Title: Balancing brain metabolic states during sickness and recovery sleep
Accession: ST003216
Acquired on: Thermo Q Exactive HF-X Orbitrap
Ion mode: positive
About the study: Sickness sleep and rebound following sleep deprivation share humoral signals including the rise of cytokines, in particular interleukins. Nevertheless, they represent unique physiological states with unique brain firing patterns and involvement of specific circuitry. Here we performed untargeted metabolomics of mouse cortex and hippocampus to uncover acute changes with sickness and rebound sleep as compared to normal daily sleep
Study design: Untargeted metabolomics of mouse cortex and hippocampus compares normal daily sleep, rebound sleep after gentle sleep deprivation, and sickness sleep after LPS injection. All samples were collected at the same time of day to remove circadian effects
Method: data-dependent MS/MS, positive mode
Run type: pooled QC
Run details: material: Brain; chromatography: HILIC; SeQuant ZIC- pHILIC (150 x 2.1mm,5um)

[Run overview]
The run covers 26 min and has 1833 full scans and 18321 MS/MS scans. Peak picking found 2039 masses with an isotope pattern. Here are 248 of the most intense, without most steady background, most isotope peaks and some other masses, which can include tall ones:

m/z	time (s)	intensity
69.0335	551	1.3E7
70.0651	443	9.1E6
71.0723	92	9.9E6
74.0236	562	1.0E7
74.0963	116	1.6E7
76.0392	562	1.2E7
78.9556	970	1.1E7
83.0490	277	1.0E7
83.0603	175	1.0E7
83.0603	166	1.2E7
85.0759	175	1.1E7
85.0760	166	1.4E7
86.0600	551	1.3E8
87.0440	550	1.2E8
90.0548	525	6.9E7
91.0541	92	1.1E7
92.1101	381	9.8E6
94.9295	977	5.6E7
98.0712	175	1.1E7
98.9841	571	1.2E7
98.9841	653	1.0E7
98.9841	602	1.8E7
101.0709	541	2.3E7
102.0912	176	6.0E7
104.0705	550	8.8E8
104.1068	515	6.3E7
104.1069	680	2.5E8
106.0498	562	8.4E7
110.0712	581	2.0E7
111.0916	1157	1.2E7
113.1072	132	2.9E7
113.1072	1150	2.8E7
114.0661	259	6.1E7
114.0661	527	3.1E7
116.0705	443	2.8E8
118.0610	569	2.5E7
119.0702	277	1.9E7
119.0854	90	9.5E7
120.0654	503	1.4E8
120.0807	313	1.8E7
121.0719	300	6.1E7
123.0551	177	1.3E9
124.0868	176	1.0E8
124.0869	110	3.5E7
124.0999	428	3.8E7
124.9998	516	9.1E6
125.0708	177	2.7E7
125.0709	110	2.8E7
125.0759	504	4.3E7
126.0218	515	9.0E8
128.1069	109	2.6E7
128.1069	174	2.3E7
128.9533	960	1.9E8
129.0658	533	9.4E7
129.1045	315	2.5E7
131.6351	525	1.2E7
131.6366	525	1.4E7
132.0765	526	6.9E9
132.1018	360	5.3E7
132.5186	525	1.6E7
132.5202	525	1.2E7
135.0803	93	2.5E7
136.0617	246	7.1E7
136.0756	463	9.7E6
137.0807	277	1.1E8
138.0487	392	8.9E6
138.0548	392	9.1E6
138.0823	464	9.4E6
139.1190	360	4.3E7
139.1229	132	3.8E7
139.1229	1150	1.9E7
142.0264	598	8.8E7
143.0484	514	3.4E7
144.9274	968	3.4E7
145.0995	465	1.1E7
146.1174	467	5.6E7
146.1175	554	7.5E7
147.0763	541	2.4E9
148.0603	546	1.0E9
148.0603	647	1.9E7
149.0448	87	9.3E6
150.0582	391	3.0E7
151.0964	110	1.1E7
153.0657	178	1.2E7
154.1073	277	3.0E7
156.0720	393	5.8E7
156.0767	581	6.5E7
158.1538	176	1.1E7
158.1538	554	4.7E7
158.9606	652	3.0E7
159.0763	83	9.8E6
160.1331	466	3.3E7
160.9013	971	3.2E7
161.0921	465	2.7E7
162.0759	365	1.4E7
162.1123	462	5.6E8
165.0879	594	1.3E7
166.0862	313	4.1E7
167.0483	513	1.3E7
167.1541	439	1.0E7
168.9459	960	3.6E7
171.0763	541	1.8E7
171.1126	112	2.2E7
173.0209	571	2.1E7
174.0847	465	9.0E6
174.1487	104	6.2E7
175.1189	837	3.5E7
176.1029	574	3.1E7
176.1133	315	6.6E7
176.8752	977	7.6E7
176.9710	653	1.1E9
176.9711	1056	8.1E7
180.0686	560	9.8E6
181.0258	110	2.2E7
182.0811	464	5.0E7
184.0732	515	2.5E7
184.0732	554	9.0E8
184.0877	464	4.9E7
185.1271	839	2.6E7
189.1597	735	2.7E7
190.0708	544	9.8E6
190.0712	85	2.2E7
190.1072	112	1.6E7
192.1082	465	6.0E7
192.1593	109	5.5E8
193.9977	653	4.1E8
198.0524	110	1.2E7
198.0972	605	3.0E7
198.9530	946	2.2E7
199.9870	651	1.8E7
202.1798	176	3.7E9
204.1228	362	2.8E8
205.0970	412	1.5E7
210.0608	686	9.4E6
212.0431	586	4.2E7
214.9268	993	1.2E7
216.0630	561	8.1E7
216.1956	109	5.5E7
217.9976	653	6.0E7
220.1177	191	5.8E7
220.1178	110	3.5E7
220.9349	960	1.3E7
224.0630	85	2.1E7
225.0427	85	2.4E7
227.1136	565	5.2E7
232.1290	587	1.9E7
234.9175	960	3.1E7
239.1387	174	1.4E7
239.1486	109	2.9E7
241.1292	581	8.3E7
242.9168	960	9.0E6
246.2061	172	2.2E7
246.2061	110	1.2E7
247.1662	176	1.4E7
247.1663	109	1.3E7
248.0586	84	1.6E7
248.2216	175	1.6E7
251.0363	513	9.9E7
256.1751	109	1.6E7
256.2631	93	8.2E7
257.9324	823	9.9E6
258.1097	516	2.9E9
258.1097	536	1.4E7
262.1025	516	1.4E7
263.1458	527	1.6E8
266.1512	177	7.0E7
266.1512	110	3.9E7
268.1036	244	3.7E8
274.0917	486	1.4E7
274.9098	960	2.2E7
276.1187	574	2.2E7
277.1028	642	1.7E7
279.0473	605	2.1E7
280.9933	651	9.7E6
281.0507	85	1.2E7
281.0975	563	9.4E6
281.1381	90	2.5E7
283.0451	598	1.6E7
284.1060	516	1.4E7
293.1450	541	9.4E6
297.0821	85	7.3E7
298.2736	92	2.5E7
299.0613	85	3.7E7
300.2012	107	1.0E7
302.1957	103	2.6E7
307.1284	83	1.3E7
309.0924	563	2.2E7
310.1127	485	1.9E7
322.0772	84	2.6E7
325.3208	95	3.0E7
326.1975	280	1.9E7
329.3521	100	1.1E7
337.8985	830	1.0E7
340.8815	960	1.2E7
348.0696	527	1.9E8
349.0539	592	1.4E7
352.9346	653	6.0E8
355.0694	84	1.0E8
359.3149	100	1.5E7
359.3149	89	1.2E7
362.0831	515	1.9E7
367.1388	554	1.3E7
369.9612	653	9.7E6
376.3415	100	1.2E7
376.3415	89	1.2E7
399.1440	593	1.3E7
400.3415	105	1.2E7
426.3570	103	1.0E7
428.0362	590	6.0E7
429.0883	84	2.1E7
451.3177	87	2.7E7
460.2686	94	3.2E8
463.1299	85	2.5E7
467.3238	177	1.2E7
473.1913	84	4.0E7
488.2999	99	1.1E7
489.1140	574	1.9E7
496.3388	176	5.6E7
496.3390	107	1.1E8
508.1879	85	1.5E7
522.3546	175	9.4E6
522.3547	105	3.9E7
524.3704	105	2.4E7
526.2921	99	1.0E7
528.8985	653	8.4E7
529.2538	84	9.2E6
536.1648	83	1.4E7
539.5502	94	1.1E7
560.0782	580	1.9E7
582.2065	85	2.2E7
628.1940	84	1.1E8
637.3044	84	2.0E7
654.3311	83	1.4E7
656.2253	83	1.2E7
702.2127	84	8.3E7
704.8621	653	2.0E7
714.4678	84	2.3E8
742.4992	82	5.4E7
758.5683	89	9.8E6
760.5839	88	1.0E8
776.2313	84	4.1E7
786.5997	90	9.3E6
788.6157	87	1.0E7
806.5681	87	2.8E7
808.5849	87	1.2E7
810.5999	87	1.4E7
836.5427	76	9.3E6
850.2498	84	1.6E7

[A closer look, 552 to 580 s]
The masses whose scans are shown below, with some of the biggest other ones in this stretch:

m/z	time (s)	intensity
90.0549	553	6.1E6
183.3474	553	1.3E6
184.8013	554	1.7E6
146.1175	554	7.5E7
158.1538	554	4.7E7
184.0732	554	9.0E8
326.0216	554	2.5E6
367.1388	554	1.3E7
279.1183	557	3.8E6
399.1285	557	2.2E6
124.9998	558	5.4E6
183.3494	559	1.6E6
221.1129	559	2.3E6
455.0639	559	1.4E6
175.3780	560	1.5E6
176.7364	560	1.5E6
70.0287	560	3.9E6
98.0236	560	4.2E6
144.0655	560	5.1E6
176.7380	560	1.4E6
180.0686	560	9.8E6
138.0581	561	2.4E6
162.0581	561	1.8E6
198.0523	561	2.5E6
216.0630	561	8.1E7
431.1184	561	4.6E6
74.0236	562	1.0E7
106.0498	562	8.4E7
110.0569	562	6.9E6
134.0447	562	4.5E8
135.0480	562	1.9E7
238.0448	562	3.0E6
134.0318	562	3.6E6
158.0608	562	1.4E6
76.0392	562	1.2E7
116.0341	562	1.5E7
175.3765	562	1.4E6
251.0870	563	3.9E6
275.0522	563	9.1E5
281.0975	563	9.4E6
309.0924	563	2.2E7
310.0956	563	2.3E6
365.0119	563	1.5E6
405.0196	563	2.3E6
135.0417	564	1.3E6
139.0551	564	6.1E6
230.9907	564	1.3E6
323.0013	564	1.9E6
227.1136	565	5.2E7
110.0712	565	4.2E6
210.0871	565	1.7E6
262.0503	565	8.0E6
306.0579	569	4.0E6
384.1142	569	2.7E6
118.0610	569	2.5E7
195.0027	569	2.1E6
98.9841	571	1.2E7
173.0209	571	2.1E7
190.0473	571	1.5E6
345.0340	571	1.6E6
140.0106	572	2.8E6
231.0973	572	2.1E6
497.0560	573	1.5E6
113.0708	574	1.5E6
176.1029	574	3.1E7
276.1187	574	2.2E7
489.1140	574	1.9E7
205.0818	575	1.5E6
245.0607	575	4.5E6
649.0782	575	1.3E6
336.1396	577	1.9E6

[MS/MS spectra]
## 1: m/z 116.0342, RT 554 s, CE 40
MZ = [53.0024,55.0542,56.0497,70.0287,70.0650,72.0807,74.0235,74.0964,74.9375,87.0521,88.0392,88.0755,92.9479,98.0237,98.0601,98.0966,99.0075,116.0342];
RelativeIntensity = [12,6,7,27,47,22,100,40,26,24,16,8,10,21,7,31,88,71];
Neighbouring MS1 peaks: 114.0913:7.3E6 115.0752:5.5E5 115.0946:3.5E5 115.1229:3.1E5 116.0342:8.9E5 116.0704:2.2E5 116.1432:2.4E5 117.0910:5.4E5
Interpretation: Ion formula C4H6NO3+; adduct and structure open.
Peak assignments:
- m/z 53.0024 C3HO+ (loss of CH5NO2)
- m/z 70.0287 C3H4NO+ (loss of CH2O2)
- m/z 74.0235 C2H4NO2+ (loss of C2H2O)
- m/z 88.0392 C3H6NO2+ (loss of CO)
- m/z 98.0237 C4H4NO2+ (loss of H2O)
- m/z 99.0075 C4H3O3+ (loss of NH3)
- m/z 116.0342 precursor

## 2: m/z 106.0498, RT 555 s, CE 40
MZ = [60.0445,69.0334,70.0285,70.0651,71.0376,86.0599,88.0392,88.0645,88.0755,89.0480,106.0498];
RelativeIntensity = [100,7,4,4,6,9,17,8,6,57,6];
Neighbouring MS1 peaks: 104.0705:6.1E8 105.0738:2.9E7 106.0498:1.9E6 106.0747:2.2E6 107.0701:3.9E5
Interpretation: Ion formula C3H8NO3+; adduct and structure open. This ion alone may not settle the call.
Peak assignments:
- m/z 60.0445 C2H6NO+ (loss of CH2O2)
- m/z 70.0285 C3H4NO+ (loss of 2 H2O)
- m/z 88.0392 C3H6NO2+ (loss of H2O)
- m/z 106.0498 precursor

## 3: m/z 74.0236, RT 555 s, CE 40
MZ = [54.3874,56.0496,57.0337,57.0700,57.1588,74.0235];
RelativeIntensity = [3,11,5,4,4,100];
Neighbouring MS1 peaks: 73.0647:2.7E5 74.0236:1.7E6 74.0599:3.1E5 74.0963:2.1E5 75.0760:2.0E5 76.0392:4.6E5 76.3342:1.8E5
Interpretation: Ion formula C2H4NO2+; adduct and structure open. Possibly formed in the source.

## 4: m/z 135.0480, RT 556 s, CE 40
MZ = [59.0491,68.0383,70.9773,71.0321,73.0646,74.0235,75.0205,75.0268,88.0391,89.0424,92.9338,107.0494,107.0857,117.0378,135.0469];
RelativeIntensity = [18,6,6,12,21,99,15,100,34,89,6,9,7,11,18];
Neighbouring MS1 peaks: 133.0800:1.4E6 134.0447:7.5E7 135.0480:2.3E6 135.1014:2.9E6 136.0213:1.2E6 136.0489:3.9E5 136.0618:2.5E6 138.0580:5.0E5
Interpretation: Ion formula C4H8NO4+; adduct and structure open. What was isolated is the M+1 isotope of that ion. The spectrum may be mixed.

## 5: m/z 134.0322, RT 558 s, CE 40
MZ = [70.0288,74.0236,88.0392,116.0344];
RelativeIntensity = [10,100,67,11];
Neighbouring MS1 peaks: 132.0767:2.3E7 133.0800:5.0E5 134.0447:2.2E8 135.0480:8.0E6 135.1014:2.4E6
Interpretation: Small ions: 88.0392 C3H6NO2+, 74.0236 C2H4NO2+, 70.0288 C3H4NO+. The spectrum may be mixed.

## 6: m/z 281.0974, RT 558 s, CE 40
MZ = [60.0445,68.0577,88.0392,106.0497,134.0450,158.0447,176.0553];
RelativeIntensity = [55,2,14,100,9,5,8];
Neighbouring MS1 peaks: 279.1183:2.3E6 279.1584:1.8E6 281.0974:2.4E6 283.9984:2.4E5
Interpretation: Formula candidates: C9H17N2O8+, score 0.81. If C9H17N2O8+: fragment formulas: 176.0553 C6H10NO5+, 158.0447 C6H8NO4+, 134.0450 C4H8NO4+, 106.0497 C3H8NO3+, 88.0392 C3H6NO2+, 60.0445 C2H6NO+.

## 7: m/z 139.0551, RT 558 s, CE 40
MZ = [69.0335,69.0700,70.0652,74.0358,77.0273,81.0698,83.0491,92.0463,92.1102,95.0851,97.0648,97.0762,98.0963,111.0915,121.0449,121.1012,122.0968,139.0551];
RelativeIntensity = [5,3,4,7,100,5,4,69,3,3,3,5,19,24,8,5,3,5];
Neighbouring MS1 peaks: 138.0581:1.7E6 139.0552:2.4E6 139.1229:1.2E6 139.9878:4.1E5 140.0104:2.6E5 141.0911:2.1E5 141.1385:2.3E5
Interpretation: No annotation.

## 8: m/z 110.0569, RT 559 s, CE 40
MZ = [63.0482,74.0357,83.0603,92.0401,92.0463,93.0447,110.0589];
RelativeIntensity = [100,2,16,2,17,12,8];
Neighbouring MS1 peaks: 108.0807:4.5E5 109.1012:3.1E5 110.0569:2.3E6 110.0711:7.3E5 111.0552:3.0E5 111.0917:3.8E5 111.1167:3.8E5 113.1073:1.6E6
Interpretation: Losses from the precursor: H2O to 92.0463.

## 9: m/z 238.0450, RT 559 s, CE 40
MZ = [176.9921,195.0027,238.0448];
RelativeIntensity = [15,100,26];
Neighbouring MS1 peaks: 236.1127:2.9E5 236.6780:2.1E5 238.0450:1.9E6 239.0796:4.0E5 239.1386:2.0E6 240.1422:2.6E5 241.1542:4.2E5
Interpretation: [M+Na]+ of C5H14NO6P; best candidate, uncertain: glycerol-3-phosphoethanolamine, NCCOP(=O)(O)OCC(O)CO. Likely class: Glycerophospholipids.
Candidates for C5H14NO6P [M+Na]+, with the chance of each:
- 0.61 glycerol-3-phosphoethanolamine, NCCOP(=O)(O)OCC(O)CO
- 0.39 not listed
Peak assignments:
- m/z 176.9921 C3H7NaO5P+ (loss of C2H7NO)
- m/z 195.0027 C3H9NaO6P+ (loss of C2H5N)
- m/z 238.0448 precursor

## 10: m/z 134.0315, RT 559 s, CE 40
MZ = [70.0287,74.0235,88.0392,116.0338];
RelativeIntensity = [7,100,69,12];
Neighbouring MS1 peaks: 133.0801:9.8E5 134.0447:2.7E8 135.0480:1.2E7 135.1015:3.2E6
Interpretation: Small ions: 88.0392 C3H6NO2+, 74.0235 C2H4NO2+, 70.0287 C3H4NO+. The spectrum may be mixed.

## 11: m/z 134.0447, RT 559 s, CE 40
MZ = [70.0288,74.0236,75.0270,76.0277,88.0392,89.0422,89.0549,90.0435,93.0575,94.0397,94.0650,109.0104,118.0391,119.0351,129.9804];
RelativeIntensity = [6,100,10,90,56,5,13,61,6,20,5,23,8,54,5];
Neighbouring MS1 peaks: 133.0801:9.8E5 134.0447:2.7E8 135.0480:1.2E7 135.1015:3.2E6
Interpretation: Best ion formula, uncertain: C4H8NO4+. The call may need more than this one scan. Some main peaks are unassigned, so the spectrum may be mixed.

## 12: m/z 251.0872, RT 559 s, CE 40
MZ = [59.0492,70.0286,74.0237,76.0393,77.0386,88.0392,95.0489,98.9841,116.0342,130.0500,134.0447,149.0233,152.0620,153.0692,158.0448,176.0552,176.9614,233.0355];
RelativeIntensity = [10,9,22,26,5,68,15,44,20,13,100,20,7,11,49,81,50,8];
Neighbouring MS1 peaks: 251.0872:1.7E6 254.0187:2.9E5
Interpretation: Best ion formula, uncertain: C8H15N2O7+. Likely class: Carboxylic acids and derivatives.
Peak assignments:
- m/z 59.0492 C3H7O+
- m/z 70.0286 C3H4NO+
- m/z 74.0237 C2H4NO2+
- m/z 76.0393 C2H6NO2+
- m/z 77.0386 C6H5+
- m/z 88.0392 C3H6NO2+
- m/z 95.0489 C6H7O+
- m/z 116.0342 C4H6NO3+
- m/z 130.0500 C5H8NO3+
- m/z 134.0447 C4H8NO4+
- m/z 158.0448 C6H8NO4+ (loss of C2H7NO3)
- m/z 176.0552 C6H10NO5+ (loss of C2H5NO2)

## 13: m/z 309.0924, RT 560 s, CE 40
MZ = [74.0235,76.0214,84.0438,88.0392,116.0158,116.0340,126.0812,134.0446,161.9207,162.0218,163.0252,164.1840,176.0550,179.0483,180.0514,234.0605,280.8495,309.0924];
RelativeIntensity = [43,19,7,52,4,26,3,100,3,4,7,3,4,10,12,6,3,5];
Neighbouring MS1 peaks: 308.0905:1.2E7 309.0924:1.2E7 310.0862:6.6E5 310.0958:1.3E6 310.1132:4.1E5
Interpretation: Small ions: 116.0340 C4H6NO3+, 88.0392 C3H6NO2+, 84.0438 C4H6NO+, 74.0235 C2H4NO2+.

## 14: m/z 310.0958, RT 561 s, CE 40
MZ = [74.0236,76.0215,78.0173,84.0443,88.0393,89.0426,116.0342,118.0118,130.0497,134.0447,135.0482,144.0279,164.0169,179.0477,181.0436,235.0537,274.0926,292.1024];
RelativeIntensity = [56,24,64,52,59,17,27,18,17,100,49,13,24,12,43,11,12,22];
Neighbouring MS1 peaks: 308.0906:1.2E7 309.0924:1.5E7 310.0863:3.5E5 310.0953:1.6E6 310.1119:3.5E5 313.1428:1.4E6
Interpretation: Small ions: 130.0497 C5H8NO3+, 116.0342 C4H6NO3+, 88.0393 C3H6NO2+, 84.0443 C4H6NO+, 74.0236 C2H4NO2+. Commonly read as 84.0443 (glutamate or glutamine fragment), though other structures fit.

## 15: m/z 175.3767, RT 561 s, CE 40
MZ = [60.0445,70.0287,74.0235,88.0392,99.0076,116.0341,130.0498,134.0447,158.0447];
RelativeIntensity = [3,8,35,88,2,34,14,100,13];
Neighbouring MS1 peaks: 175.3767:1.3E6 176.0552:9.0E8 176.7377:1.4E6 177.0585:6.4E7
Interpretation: Unknown.

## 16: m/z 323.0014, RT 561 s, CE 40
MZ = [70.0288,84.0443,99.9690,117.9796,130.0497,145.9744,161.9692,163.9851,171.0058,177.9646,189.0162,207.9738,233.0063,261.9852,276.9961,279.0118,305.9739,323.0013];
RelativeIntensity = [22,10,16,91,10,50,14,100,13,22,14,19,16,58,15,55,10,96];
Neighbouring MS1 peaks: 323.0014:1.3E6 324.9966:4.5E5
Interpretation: Losses from the precursor: CO2 to 279.0118, CH2O2 to 276.9961. Small ions: 84.0443 C4H6NO+, 70.0288 C3H4NO+.

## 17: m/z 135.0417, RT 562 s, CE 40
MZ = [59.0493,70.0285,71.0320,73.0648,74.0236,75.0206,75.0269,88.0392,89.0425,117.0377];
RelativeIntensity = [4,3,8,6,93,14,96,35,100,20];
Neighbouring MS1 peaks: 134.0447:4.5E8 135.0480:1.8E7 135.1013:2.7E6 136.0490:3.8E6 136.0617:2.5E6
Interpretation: Small ions: 88.0392 C3H6NO2+, 74.0236 C2H4NO2+. The spectrum may be mixed.

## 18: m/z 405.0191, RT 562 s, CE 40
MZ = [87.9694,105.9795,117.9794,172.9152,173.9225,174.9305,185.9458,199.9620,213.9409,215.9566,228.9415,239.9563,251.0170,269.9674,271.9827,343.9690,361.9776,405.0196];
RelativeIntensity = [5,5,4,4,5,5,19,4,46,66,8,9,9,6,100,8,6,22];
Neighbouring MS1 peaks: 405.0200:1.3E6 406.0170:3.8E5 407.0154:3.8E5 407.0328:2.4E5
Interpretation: Reads as inorganic or metal-containing ion.

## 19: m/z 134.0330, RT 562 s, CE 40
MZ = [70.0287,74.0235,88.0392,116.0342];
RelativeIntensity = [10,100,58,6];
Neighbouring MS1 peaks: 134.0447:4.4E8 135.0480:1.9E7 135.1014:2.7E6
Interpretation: Small ions: 88.0392 C3H6NO2+, 74.0235 C2H4NO2+, 70.0287 C3H4NO+. The spectrum may be mixed.

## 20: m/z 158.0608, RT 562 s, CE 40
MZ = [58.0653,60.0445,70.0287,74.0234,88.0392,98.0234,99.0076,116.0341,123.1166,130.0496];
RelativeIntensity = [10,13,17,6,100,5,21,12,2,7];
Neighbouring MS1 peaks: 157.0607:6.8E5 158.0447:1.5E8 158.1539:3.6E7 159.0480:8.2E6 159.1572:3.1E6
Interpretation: Unassigned. The spectrum may be mixed.

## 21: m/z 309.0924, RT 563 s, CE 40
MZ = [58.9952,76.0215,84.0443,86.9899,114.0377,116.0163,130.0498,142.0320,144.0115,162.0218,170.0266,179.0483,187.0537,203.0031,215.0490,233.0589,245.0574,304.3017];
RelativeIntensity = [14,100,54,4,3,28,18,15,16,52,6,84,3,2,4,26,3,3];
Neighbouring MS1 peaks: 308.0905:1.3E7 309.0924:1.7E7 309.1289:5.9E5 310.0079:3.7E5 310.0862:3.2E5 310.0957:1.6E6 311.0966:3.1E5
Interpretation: Small ions: 130.0498 C5H8NO3+, 84.0443 C4H6NO+. Commonly read as 84.0443 (glutamate or glutamine fragment), though other structures fit.

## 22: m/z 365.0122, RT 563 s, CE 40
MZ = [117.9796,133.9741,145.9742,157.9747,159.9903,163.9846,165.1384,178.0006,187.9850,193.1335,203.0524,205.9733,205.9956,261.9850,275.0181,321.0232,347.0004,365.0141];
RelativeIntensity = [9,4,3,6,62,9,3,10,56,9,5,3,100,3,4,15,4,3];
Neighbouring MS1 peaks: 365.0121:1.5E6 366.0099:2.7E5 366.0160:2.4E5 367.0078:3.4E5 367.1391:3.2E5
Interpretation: Losses from the precursor: CO2 to 321.0232. Formula candidates: C9H10N4O10P+, score 0.16.

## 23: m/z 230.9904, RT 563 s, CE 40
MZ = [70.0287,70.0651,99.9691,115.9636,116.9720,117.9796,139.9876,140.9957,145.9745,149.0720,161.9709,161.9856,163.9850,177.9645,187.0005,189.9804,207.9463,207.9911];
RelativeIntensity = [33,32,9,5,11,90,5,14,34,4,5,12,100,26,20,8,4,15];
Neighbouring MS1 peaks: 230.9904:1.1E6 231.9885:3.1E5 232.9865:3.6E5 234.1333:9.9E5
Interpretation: Reads as inorganic or metal-containing ion.

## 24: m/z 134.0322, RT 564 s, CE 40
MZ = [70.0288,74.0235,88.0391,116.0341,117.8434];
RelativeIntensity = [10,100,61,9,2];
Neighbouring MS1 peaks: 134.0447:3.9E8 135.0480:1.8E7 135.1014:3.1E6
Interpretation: Best ion formula, uncertain: C4H5N3NaO+. This ion alone may not settle the call. Some main peaks are unassigned, so the spectrum may be mixed. The spectrum may be mixed.

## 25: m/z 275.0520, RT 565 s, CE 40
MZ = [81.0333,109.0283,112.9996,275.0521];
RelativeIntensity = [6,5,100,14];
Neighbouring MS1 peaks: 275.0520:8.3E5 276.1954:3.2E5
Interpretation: [M+H]+ of C7H15O9P; best candidate, uncertain: COP(=O)(O)OC1C(O)C(O)C(O)C(O)C1O.
Candidates for C7H15O9P [M+H]+, with the chance of each:
- 0.66 COP(=O)(O)OC1C(O)C(O)C(O)C(O)C1O
- 0.34 not listed
Peak assignments:
- m/z 81.0333 C5H5O+
- m/z 109.0283 C6H5O2+
- m/z 112.9996 CH6O4P+
- m/z 275.0521 precursor

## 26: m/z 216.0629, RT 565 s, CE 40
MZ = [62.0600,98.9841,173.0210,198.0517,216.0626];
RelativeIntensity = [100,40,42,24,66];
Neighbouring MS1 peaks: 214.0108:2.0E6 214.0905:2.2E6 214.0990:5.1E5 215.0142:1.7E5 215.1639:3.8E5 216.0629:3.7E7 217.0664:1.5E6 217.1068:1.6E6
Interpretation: Elutes with scan 9, and together they fit one molecule, C5H14NO6P, as [M+Na]+ there and [M+H]+ here. Likely glycerol-3-phosphoethanolamine, NCCOP(=O)(O)OCC(O)CO (C5H14NO6P, [M+H]+). Likely class: Glycerophospholipids.
Candidates for C5H14NO6P [M+H]+, with the chance of each:
- 0.87 glycerol-3-phosphoethanolamine, NCCOP(=O)(O)OCC(O)CO
- 0.13 not listed
Peak assignments:
- m/z 62.0600 C2H8NO+
- m/z 98.9841 H4O4P+
- m/z 173.0210 C3H10O6P+ (loss of C2H5N)
- m/z 198.0517 C5H13NO5P+ (loss of H2O)
- m/z 216.0626 precursor

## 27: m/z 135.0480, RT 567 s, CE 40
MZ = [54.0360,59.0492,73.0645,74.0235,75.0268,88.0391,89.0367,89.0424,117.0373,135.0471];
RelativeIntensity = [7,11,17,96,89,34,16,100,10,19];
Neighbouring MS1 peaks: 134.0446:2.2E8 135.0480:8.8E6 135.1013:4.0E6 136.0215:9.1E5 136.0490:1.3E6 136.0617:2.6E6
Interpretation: Ion formula C4H8NO4+; adduct and structure open. What was isolated is the M+1 isotope of that ion.

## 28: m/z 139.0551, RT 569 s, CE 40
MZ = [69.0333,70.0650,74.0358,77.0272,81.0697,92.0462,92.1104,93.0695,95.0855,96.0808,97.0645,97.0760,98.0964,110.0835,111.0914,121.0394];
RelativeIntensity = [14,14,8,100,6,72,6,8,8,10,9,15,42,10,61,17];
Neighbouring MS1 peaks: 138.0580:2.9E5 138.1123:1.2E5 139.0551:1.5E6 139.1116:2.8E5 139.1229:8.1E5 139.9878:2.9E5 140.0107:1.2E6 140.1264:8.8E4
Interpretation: No annotation.

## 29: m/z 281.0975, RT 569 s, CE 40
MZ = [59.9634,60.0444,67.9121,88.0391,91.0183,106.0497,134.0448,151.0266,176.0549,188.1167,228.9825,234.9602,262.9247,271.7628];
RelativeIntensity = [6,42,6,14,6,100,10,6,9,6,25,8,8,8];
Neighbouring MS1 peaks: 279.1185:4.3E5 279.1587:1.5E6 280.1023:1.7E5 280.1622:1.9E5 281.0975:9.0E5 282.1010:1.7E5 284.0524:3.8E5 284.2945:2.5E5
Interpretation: Formula candidates: C9H17N2O8+, score 0.73. The first would be C9H16N2O8 as [M+H]+. If C9H17N2O8+: fragments: 176.0549 C6H10NO5+, 134.0448 C4H8NO4+, 106.0497 C3H8NO3+, 88.0391 C3H6NO2+, 60.0444 C2H6NO+.

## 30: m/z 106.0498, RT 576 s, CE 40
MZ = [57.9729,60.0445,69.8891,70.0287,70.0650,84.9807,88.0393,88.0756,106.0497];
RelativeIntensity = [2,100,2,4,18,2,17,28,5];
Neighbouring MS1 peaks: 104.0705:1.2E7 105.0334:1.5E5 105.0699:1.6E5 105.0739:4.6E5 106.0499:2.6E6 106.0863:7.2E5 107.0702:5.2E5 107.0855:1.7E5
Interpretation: Likely SERINE, NC(CO)C(=O)O (C3H7NO3, [M+H]+). Likely class: Carboxylic acids and derivatives.
Candidates for C3H7NO3 [M+H]+, with the chance of each:
- 0.85 SERINE, NC(CO)C(=O)O
- 0.15 not listed
Peak assignments:
- m/z 60.0445 C2H6NO+ (loss of CH2O2)
- m/z 70.0287 C3H4NO+ (loss of 2 H2O)
- m/z 88.0393 C3H6NO2+ (loss of H2O)
- m/z 106.0497 precursor

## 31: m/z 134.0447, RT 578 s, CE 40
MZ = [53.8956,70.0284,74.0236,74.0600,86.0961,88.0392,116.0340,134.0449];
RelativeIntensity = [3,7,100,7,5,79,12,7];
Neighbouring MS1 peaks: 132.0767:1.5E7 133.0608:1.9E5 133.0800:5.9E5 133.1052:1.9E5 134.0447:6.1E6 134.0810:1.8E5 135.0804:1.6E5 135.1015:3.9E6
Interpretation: Ion formula C4H8NO4+; adduct and structure open. Likely class: Carboxylic acids and derivatives.
Peak assignments:
- m/z 70.0284 C3H4NO+ (loss of CH2O2 + H2O)
- m/z 74.0236 C2H4NO2+ (loss of C2H4O2)
- m/z 88.0392 C3H6NO2+ (loss of CH2O2)
- m/z 116.0340 C4H6NO3+ (loss of H2O)
- m/z 134.0449 precursor

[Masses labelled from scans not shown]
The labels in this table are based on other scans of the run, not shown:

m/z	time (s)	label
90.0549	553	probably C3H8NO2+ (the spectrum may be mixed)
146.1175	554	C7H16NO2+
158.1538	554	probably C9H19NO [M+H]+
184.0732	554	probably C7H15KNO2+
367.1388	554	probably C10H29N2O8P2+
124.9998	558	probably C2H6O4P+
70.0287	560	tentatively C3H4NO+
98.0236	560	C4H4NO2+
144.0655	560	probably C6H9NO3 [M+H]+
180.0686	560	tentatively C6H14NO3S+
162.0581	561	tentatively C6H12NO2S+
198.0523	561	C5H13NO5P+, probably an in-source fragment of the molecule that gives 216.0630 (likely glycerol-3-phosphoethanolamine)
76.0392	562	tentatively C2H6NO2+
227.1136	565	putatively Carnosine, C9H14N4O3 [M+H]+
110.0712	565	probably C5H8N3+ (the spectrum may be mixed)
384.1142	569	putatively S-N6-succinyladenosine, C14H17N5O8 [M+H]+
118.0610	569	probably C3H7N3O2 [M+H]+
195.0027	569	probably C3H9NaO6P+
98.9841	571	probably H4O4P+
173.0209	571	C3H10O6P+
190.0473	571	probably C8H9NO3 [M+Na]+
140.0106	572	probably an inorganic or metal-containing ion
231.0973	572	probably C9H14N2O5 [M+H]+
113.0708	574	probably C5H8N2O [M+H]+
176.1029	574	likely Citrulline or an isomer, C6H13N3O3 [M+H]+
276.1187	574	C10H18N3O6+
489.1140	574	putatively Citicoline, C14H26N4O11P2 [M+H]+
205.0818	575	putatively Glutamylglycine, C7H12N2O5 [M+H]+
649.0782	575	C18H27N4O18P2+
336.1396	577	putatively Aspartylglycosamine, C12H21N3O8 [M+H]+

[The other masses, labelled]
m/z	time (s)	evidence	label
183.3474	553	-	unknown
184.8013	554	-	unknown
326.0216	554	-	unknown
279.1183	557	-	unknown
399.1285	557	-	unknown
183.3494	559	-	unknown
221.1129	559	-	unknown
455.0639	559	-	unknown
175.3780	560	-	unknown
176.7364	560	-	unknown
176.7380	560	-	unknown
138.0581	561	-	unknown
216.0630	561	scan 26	likely glycerol-3-phosphoethanolamine, C5H14NO6P [M+H]+
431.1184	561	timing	probably [2M+H]+ of the molecule that gives 216.0630 (likely glycerol-3-phosphoethanolamine)
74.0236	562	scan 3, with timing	C2H4NO2+, probably an in-source fragment of the molecule that gives 134.0447 (tentatively C4H8NO4+)
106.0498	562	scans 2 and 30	likely SERINE, C3H7NO3 [M+H]+
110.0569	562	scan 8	unknown
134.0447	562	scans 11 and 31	tentatively C4H8NO4+ (the spectrum may be mixed)
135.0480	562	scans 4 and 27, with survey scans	probably an isotope peak of 134.0447
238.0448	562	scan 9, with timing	probably [M+Na]+ of the molecule that gives 216.0630 (likely glycerol-3-phosphoethanolamine)
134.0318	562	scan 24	tentatively C4H5N3NaO+ (the spectrum may be mixed)
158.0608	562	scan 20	unknown
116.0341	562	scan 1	C4H6NO3+
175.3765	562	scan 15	unknown
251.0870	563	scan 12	tentatively C8H15N2O7+
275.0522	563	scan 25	tentatively COP(=O)(O)OC1C(O)C(O)C(O)C(O)C1O, C7H15O9P [M+H]+
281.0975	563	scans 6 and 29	unknown
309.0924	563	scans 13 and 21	unknown
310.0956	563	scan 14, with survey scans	probably an isotope peak of 309.0924
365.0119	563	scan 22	unknown
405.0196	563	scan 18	probably an inorganic or metal-containing ion
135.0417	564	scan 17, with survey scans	probably an isotope peak of 134.0447
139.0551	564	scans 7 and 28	unknown
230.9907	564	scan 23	probably an inorganic or metal-containing ion
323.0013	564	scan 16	unknown
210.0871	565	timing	probably [M+H-NH3]+ of the molecule that gives 227.1136 (putatively Carnosine)
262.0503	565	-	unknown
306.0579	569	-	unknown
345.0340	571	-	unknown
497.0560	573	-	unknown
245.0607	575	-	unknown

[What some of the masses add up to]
- At 561 s, 4 masses probably come from one molecule, likely glycerol-3-phosphoethanolamine (C5H14NO6P): 216.0630 [M+H]+, 238.0448 [M+Na]+, 431.1184 [2M+H]+ and 198.0523 fragment.
- At 565 s, 2 masses probably come from one molecule, putatively Carnosine (C9H14N4O3): 227.1136 [M+H]+ and 210.0871 [M+H-NH3]+.